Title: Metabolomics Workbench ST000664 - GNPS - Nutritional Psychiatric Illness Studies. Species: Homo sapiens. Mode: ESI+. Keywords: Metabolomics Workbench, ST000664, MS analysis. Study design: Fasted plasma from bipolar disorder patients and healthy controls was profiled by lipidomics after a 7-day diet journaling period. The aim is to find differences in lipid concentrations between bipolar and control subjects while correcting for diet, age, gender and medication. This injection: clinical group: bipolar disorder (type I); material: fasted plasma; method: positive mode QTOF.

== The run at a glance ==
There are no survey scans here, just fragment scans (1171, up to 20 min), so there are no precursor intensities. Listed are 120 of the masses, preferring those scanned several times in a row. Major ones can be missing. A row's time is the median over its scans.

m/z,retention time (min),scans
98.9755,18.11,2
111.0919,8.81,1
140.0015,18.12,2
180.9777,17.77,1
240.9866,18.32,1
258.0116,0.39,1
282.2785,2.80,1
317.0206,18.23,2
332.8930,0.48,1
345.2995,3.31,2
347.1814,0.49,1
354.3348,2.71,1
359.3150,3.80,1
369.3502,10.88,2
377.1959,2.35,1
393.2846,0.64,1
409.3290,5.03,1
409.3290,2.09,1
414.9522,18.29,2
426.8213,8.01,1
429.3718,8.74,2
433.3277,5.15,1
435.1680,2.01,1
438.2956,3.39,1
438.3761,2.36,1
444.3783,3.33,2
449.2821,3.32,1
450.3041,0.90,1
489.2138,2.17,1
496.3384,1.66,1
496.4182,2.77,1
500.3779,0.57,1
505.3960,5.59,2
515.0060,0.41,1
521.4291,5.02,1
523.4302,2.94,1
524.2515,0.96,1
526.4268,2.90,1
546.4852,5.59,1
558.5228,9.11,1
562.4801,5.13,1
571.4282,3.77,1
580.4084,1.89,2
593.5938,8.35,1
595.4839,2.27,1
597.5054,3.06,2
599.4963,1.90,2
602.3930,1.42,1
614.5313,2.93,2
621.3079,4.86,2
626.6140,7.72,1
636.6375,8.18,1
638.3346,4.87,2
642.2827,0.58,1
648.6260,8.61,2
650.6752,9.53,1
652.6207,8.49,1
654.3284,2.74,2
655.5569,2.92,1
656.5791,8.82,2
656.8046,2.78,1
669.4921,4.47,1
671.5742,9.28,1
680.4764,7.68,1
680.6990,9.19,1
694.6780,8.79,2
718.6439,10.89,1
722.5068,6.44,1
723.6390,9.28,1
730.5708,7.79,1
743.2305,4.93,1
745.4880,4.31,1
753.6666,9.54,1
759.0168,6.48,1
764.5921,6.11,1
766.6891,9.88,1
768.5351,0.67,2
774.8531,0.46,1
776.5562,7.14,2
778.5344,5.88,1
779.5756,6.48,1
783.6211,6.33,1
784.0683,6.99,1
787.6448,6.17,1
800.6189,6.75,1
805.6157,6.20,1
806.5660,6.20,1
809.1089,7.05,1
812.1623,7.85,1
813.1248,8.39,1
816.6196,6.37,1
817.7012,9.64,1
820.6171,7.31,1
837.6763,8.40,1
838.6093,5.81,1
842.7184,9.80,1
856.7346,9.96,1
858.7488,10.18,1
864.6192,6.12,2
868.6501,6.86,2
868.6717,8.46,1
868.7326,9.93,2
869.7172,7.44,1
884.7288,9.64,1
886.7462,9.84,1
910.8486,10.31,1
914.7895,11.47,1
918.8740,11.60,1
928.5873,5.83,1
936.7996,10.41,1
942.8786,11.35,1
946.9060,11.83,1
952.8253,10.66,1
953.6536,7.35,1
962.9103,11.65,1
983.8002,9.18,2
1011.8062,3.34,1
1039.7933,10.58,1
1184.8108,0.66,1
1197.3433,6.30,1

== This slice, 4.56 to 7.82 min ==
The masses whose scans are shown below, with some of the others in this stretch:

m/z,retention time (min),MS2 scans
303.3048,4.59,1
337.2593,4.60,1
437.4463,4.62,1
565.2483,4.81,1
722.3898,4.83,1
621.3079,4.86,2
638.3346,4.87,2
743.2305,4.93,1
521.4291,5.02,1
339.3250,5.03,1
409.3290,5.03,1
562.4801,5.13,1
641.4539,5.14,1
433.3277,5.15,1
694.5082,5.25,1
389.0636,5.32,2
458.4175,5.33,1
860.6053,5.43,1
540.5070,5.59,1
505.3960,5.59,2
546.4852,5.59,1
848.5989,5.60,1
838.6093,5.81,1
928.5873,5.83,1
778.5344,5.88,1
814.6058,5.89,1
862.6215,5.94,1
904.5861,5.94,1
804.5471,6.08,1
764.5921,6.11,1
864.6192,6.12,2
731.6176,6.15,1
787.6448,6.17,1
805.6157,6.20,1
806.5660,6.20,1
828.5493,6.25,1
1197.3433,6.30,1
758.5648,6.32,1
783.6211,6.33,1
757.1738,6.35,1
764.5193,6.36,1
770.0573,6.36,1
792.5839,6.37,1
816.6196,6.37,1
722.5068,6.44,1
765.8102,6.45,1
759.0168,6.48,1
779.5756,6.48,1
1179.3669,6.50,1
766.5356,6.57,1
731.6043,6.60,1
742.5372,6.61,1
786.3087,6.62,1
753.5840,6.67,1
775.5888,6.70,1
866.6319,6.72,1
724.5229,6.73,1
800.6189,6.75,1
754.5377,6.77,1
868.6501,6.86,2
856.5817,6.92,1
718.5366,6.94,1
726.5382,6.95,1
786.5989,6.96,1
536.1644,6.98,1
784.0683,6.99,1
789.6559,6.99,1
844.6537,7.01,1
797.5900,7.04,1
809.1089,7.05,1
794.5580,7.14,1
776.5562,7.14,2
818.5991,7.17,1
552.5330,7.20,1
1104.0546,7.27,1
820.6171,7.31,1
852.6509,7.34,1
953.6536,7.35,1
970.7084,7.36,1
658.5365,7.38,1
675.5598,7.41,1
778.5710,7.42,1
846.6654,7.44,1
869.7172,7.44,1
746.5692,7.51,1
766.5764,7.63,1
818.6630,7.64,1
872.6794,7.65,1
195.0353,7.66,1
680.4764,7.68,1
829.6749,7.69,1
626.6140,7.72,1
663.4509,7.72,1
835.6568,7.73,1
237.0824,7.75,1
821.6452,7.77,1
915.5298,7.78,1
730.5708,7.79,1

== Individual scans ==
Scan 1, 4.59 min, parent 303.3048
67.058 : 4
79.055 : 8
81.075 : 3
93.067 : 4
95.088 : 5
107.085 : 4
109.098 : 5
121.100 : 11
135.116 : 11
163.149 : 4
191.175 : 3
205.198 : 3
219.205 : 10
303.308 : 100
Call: Low-mass fragments fit 163.149 C12H19+, 79.055 C6H7+.

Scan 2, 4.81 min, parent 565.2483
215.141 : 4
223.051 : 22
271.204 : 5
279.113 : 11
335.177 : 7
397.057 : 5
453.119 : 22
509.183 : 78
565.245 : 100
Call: Best ion formula, uncertain: C29H43O7P2+.
Peaks:
m/z 271.204 C19H27O+
m/z 509.183 C25H35O7P2+
m/z 565.245 C29H43O7P2+ (precursor)

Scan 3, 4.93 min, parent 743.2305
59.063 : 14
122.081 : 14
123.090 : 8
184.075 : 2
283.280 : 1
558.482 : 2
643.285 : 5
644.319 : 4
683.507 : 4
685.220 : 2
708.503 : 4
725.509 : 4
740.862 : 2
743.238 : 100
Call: Low-mass fragments fit 122.081 C4H12NO3+.

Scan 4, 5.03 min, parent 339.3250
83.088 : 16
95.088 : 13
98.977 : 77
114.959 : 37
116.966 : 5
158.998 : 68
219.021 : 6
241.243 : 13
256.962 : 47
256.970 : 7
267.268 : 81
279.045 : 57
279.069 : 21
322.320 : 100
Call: Best ion formula, uncertain: C22H43O2+.

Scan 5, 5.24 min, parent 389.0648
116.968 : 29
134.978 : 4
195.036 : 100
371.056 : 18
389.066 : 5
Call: The ion at 195.036 would be the monomer if this is a proton-bound dimer. Ranked ion formulas (unconfirmed): C13H18N4O6PS+, score 0.11. Losses from the precursor: H2O to 371.056.

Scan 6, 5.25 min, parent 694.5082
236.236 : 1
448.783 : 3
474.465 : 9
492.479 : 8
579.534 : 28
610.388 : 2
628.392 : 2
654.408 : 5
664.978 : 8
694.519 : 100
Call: Ranked ion formulas (unconfirmed): C40H73NO6P+, score 0.09.

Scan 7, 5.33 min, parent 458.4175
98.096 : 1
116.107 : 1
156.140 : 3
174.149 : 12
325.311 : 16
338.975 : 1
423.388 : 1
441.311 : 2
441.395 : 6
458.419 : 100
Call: Best ion formula, uncertain: C27H56NO4+. This scan alone may not settle the call.
Peaks:
m/z 98.096 C6H12N+
m/z 116.107 C6H14NO+
m/z 156.140 C9H18NO+
m/z 174.149 C9H20NO2+
m/z 325.311 C21H41O2+
m/z 441.395 C27H53O4+
m/z 458.419 C27H56NO4+ (precursor)

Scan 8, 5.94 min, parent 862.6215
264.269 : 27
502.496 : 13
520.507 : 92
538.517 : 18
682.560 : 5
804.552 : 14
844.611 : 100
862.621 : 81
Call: Tentatively the lipid Hex2Cer 34:1;O2 (C46H87NO13, [M+H]+).
Peaks:
m/z 264.269 C18H34N+
m/z 502.496 C34H64NO+
m/z 520.507 C34H66NO2+
m/z 538.517 C34H68NO3+
m/z 682.560 C40H76NO7+
m/z 804.552 C42H78NO13+
m/z 844.611 C46H86NO12+
m/z 862.621 C46H88NO13+ (precursor)

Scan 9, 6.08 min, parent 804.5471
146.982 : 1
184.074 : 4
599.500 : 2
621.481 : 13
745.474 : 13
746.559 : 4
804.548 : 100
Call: Likely formula C44H80NO8P ([M+Na]+, ion C44H80NNaO8P+). Class: Glycerophospholipids.
Peaks:
m/z 146.982 C2H5NaO4P+
m/z 745.474 C41H71NaO8P+
m/z 804.548 C44H80NNaO8P+ (precursor)

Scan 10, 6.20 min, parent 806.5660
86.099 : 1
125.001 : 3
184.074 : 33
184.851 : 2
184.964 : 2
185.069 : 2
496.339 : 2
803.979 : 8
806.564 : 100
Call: phosphatidylcholine; PC 38:6; C46H80NO8P; [M+H]+.
Peaks:
m/z 184.074 C5H15NO4P+
m/z 806.564 C46H81NO8P+ (precursor)

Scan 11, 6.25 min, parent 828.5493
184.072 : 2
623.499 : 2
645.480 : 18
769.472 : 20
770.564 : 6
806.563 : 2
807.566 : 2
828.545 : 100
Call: Elutes with scan 10, and the two masses fit one molecule, C46H80NO8P, as [M+H]+ there and [M+Na]+ here. The ion is then C46H80NNaO8P+.

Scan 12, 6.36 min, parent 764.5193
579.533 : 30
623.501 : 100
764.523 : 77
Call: Ion formula C43H75NO8P+; adduct and structure open. This scan alone may not settle the call.

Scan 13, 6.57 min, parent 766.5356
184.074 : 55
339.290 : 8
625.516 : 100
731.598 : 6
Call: Ion formula C43H77NO8P+; adduct and structure open.

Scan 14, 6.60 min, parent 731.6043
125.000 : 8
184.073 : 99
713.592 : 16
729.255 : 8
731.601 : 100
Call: Level 3: SM 36:1;O2 | C41H83N2O6P | [M+H]+.
Peaks:
m/z 125.000 C2H6O4P+
m/z 184.073 C5H15NO4P+
m/z 713.592 C41H82N2O5P+
m/z 731.601 C41H84N2O6P+ (precursor)

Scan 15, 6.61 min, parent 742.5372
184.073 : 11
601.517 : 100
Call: Best ion formula, uncertain: C41H77NO8P+. Class: Glycerophospholipids.
Peaks:
m/z 184.073 C5H15NO4P+
m/z 601.517 C39H69O4+

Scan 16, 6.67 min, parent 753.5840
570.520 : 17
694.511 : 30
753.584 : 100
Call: Elutes with scan 14, and the two masses fit one molecule, C41H83N2O6P, as [M+H]+ there and [M+Na]+ here. Likely the lipid SM 36:1;O2 (C41H83N2O6P, [M+Na]+).
Peaks:
m/z 694.511 C38H74NNaO6P+
m/z 753.584 C41H83N2NaO6P+ (precursor)

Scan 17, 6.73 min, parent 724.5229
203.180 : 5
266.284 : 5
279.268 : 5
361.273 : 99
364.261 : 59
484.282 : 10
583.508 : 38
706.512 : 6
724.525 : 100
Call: Tentatively the lipid PE O-36:5 (C41H74NO7P, [M+H]+).
Peaks:
m/z 203.180 C15H23+
m/z 266.284 C18H36N+
m/z 279.268 C19H35O+
m/z 361.273 C23H37O3+
m/z 484.282 C25H43NO6P+
m/z 583.508 C39H67O3+
m/z 724.525 C41H75NO7P+ (precursor)

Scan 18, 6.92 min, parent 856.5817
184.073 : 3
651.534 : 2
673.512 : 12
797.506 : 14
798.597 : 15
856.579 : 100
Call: Ion formula C48H84NNaO8P+; adduct and structure open.
Peaks:
m/z 797.506 C45H75NaO8P+
m/z 856.579 C48H84NNaO8P+ (precursor)

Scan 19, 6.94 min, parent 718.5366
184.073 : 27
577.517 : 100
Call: Best ion formula, uncertain: C39H77NO8P+.
Peaks:
m/z 184.073 C5H15NO4P+
m/z 577.517 C37H69O4+

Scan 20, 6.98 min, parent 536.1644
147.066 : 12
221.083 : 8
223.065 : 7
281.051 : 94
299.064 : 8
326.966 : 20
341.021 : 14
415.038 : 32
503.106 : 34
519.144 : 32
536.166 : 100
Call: Likely siloxane background ion.

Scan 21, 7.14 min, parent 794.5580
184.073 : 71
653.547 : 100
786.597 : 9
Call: Best ion formula, uncertain: C45H79NO8P+. The selected precursor is its M+2 isotope peak.

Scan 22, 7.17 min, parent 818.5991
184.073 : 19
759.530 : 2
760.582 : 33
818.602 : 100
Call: Likely the lipid PC O-40:7 (C48H84NO7P, [M+H]+).
Peaks:
m/z 184.073 C5H15NO4P+
m/z 759.530 C45H76O7P+
m/z 818.602 C48H85NO7P+ (precursor)

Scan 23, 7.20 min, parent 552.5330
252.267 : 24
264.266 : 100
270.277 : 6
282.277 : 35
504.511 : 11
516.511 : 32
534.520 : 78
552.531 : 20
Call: [M+H]+ of Cer 18:1;O2/17:0, C35H69NO3 (rule-based lipid annotation).
Peaks:
m/z 252.267 C17H34N+
m/z 282.277 C18H36NO+
m/z 504.511 C34H66NO+
m/z 516.511 C35H66NO+
m/z 552.531 C35H70NO3+ (precursor)

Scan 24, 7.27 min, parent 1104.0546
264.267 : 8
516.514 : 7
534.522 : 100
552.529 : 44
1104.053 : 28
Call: Elutes with scan 23, and the two masses fit one molecule, C35H69NO3, as [M+H]+ there and [2M+H]+ here. So this ion is probably C70H139N2O6+.

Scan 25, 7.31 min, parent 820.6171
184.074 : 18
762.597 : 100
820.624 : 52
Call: Likely the lipid PC O-40:6 (C48H86NO7P, [M+H]+).
Peaks:
m/z 184.074 C5H15NO4P+
m/z 820.624 C48H87NO7P+ (precursor)

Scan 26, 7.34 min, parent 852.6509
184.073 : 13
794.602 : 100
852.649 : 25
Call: Best ion formula, uncertain: C49H91NO8P+. This scan alone may not settle the call.
Peaks:
m/z 184.073 C5H15NO4P+
m/z 794.602 C46H85NO7P+
m/z 852.649 C49H91NO8P+ (precursor)

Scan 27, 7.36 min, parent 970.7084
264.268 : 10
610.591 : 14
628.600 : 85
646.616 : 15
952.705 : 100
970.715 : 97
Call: Tentatively the lipid Hex2Cer 42:3;O2 (C54H99NO13, [M+H]+).
Peaks:
m/z 264.268 C18H34N+
m/z 610.591 C42H76NO+
m/z 646.616 C42H80NO3+
m/z 952.705 C54H98NO12+
m/z 970.715 C54H100NO13+ (precursor)

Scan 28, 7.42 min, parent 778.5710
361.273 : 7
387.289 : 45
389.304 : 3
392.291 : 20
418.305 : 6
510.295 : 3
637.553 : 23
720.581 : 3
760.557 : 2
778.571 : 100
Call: Tentatively the lipid PE O-40:6 (C45H80NO7P, [M+H]+).
Peaks:
m/z 361.273 C23H37O3+
m/z 387.289 C25H39O3+
m/z 389.304 C25H41O3+
m/z 392.291 C20H43NO4P+
m/z 510.295 C27H45NO6P+
m/z 778.571 C45H81NO7P+ (precursor)

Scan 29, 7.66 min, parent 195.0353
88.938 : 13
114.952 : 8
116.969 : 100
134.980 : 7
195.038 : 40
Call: Likely inorganic or metal-containing ion.

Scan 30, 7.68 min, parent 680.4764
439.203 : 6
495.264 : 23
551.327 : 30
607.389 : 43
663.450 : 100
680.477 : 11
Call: [M+NH4]+ of C42H63O4P, probably Tris(2,4-di-tert-butylphenyl)phosphate, CC(C)(C)c1ccc(OP(=O)(Oc2ccc(C(C)(C)C)cc2C(C)(C)C)Oc2ccc(C(C)(C)C)cc2C(C)(C)C)c(C(C)(C)C)c1.
Candidates for C42H63O4P [M+NH4]+, with the chance of each:
Tris(2,4-di-tert-butylphenyl)phosphate, CC(C)(C)c1ccc(OP(=O)(Oc2ccc(C(C)(C)C)cc2C(C)(C)C)Oc2ccc(C(C)(C)C)cc2C(C)(C)C)c(C(C)(C)C)c1: 0.73
tris(3,5-ditert-butylphenyl) phosphate, CC(C)(C)c1cc(OP(=O)(Oc2cc(C(C)(C)C)cc(C(C)(C)C)c2)Oc2cc(C(C)(C)C)cc(C(C)(C)C)c2)cc(C(C)(C)C)c1: 0.04
something else: 0.23
Peaks:
m/z 439.203 C26H32O4P+
m/z 495.264 C30H40O4P+
m/z 551.327 C34H48O4P+
m/z 607.389 C38H56O4P+
m/z 663.450 C42H64O4P+
m/z 680.477 C42H67NO4P+ (precursor)

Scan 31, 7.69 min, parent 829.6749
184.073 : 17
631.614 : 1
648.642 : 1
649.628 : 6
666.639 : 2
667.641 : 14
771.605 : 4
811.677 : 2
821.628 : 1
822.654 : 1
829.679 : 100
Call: Tentatively the lipid SM 42:2;O3 (C47H93N2O7P, [M+H]+).
Peaks:
m/z 184.073 C5H15NO4P+
m/z 648.642 C46H82N+
m/z 666.639 C42H84NO4+
m/z 667.641 C46H83O2+
m/z 771.605 C43H84N2O7P+
m/z 829.679 C47H94N2O7P+ (precursor)

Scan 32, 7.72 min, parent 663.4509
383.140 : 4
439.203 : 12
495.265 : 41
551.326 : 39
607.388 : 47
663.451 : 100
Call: Comes out with scan 30, and the two masses fit one molecule, C42H63O4P, as [M+NH4]+ there and [M+H]+ here. Level 2: Tris(2,4-di-tert-butylphenyl)phosphate | C42H63O4P | [M+H]+ | CC(C)(C)c1ccc(OP(=O)(Oc2ccc(C(C)(C)C)cc2C(C)(C)C)Oc2ccc(C(C)(C)C)cc2C(C)(C)C)c(C(C)(C)C)c1.
Peaks:
m/z 383.140 C22H24O4P+
m/z 439.203 C26H32O4P+
m/z 495.265 C30H40O4P+
m/z 551.326 C34H48O4P+
m/z 607.388 C38H56O4P+
m/z 663.451 C42H64O4P+ (precursor)

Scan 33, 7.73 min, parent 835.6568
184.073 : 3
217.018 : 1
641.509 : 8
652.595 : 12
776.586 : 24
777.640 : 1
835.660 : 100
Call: Best ion formula, uncertain: C47H93N2NaO6P+. This scan alone may not settle the call.

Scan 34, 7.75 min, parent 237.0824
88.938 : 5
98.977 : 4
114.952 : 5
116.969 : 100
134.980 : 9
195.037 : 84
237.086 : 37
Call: Likely inorganic or metal-containing ion.

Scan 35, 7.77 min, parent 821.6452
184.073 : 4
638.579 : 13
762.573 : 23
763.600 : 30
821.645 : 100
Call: Likely the lipid SM 41:2;O2 (C46H91N2O6P, [M+Na]+).
Peaks:
m/z 762.573 C43H82NNaO6P+
m/z 763.600 C44H85NaO6P+
m/z 821.645 C46H91N2NaO6P+ (precursor)

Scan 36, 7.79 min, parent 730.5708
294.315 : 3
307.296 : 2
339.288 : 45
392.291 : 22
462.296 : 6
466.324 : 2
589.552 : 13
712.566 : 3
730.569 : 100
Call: Tentatively the lipid PE O-36:2 (C41H80NO7P, [M+H]+).
Peaks:
m/z 294.315 C20H40N+
m/z 339.288 C21H39O3+
m/z 392.291 C20H43NO4P+
m/z 462.296 C23H45NO6P+
m/z 712.566 C41H79NO6P+
m/z 730.569 C41H81NO7P+ (precursor)

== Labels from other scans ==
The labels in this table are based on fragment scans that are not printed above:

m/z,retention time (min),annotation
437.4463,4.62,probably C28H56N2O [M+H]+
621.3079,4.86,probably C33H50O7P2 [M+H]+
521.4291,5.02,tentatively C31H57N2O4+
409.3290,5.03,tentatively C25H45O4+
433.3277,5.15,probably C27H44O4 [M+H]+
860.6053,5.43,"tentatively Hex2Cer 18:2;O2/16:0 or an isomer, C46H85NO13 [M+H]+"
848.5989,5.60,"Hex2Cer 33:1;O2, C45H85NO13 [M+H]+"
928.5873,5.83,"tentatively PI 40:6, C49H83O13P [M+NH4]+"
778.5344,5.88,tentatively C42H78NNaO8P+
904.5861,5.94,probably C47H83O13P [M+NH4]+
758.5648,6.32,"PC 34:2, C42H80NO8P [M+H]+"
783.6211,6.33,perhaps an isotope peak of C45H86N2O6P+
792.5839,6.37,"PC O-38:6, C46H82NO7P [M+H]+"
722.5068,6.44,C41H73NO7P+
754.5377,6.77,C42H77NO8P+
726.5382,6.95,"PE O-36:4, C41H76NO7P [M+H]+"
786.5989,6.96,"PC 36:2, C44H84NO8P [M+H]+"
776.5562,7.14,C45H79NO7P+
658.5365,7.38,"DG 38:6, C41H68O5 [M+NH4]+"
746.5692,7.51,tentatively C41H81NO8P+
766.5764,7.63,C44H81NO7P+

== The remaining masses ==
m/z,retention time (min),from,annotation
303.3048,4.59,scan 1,unassigned
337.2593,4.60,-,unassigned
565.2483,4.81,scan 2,tentatively C29H43O7P2+
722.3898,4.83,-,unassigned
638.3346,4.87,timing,probably [M+NH4]+ of the molecule that gives 621.3079 (C33H50O7P2)
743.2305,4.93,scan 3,unassigned
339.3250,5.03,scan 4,tentatively C22H43O2+
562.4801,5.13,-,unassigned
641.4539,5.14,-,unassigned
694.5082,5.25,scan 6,unassigned
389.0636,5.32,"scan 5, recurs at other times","unassigned (perhaps background, or a peak's tail)"
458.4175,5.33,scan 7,tentatively C27H56NO4+
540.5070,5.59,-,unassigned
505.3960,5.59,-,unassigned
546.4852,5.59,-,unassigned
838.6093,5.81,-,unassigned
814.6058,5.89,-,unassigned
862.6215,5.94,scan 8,"tentatively Hex2Cer 34:1;O2, C46H87NO13 [M+H]+"
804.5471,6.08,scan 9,probably C44H80NO8P [M+Na]+
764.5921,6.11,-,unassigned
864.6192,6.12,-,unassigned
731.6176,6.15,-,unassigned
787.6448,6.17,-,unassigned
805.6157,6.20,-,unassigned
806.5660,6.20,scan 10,"PC 38:6, C46H80NO8P [M+H]+"
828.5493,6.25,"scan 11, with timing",probably [M+Na]+ of the molecule that gives 806.5660 (PC 38:6)
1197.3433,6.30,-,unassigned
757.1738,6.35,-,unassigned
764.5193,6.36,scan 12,probably C43H75NO8P+
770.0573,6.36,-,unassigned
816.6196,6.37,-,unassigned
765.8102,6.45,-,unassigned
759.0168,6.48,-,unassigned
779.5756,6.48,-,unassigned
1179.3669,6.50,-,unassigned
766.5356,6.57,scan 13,probably C43H77NO8P+
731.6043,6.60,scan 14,"SM 36:1;O2, C41H83N2O6P [M+H]+"
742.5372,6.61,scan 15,tentatively C41H77NO8P+
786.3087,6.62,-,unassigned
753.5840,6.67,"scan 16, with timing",probably [M+Na]+ of the molecule that gives 731.6043 (SM 36:1;O2)
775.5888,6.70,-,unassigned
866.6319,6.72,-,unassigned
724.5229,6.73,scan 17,"tentatively PE O-36:5, C41H74NO7P [M+H]+"
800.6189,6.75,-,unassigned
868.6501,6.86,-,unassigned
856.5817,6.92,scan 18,C48H84NNaO8P+
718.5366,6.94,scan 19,tentatively C39H77NO8P+
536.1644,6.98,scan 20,probably a siloxane background ion
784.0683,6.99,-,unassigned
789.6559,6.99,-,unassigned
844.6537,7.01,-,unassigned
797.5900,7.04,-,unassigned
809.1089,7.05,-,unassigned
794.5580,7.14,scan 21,perhaps an isotope peak of C45H79NO8P+
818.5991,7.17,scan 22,"likely PC O-40:7, C48H84NO7P [M+H]+"
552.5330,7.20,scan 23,"Cer 18:1;O2/17:0, C35H69NO3 [M+H]+"
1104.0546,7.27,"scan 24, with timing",probably [2M+H]+ of the molecule that gives 552.5330 (Cer 18:1;O2/17:0)
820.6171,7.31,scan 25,"likely PC O-40:6, C48H86NO7P [M+H]+"
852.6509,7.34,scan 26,tentatively C49H91NO8P+
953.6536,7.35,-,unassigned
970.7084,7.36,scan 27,"tentatively Hex2Cer 42:3;O2, C54H99NO13 [M+H]+"
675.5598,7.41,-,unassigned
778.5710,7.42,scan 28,"tentatively PE O-40:6, C45H80NO7P [M+H]+"
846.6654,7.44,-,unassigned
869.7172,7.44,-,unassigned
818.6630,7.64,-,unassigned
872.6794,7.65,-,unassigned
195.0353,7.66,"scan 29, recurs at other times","probably an inorganic or metal-containing ion (perhaps background, or a peak's tail)"
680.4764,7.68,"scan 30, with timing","probably [M+NH4]+ of the molecule that gives 663.4509 (putatively Tris(2,4-di-tert-butylphenyl)phosphate), usually a lab contaminant"
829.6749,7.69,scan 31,"tentatively SM 42:2;O3, C47H93N2O7P [M+H]+"
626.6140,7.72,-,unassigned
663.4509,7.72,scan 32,"putatively Tris(2,4-di-tert-butylphenyl)phosphate, C42H63O4P [M+H]+, usually a lab contaminant"
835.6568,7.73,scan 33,tentatively C47H93N2NaO6P+
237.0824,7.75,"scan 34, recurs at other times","probably an inorganic or metal-containing ion (perhaps background, or a peak's tail)"
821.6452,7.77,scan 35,"likely SM 41:2;O2, C46H91N2O6P [M+Na]+"
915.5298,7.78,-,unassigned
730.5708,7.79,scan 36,"tentatively PE O-36:2, C41H80NO7P [M+H]+"

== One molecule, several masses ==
- At 4.86 min, 2 masses probably come from one molecule, C33H50O7P2: 621.3079 [M+H]+ and 638.3346 [M+NH4]+.
- At 6.20 min, 2 masses probably come from one molecule, PC 38:6 (C46H80NO8P): 806.5660 [M+H]+ and 828.5493 [M+Na]+.
- At 6.60 min, 2 masses probably come from one molecule, SM 36:1;O2 (C41H83N2O6P): 731.6043 [M+H]+ and 753.5840 [M+Na]+.
- At 7.20 min, 2 masses probably come from one molecule, Cer 18:1;O2/17:0 (C35H69NO3): 552.5330 [M+H]+ and 1104.0546 [2M+H]+.
- At 7.72 min, 2 masses probably come from one molecule, putatively Tris(2,4-di-tert-butylphenyl)phosphate (C42H63O4P), usually a lab contaminant: 663.4509 [M+H]+ and 680.4764 [M+NH4]+.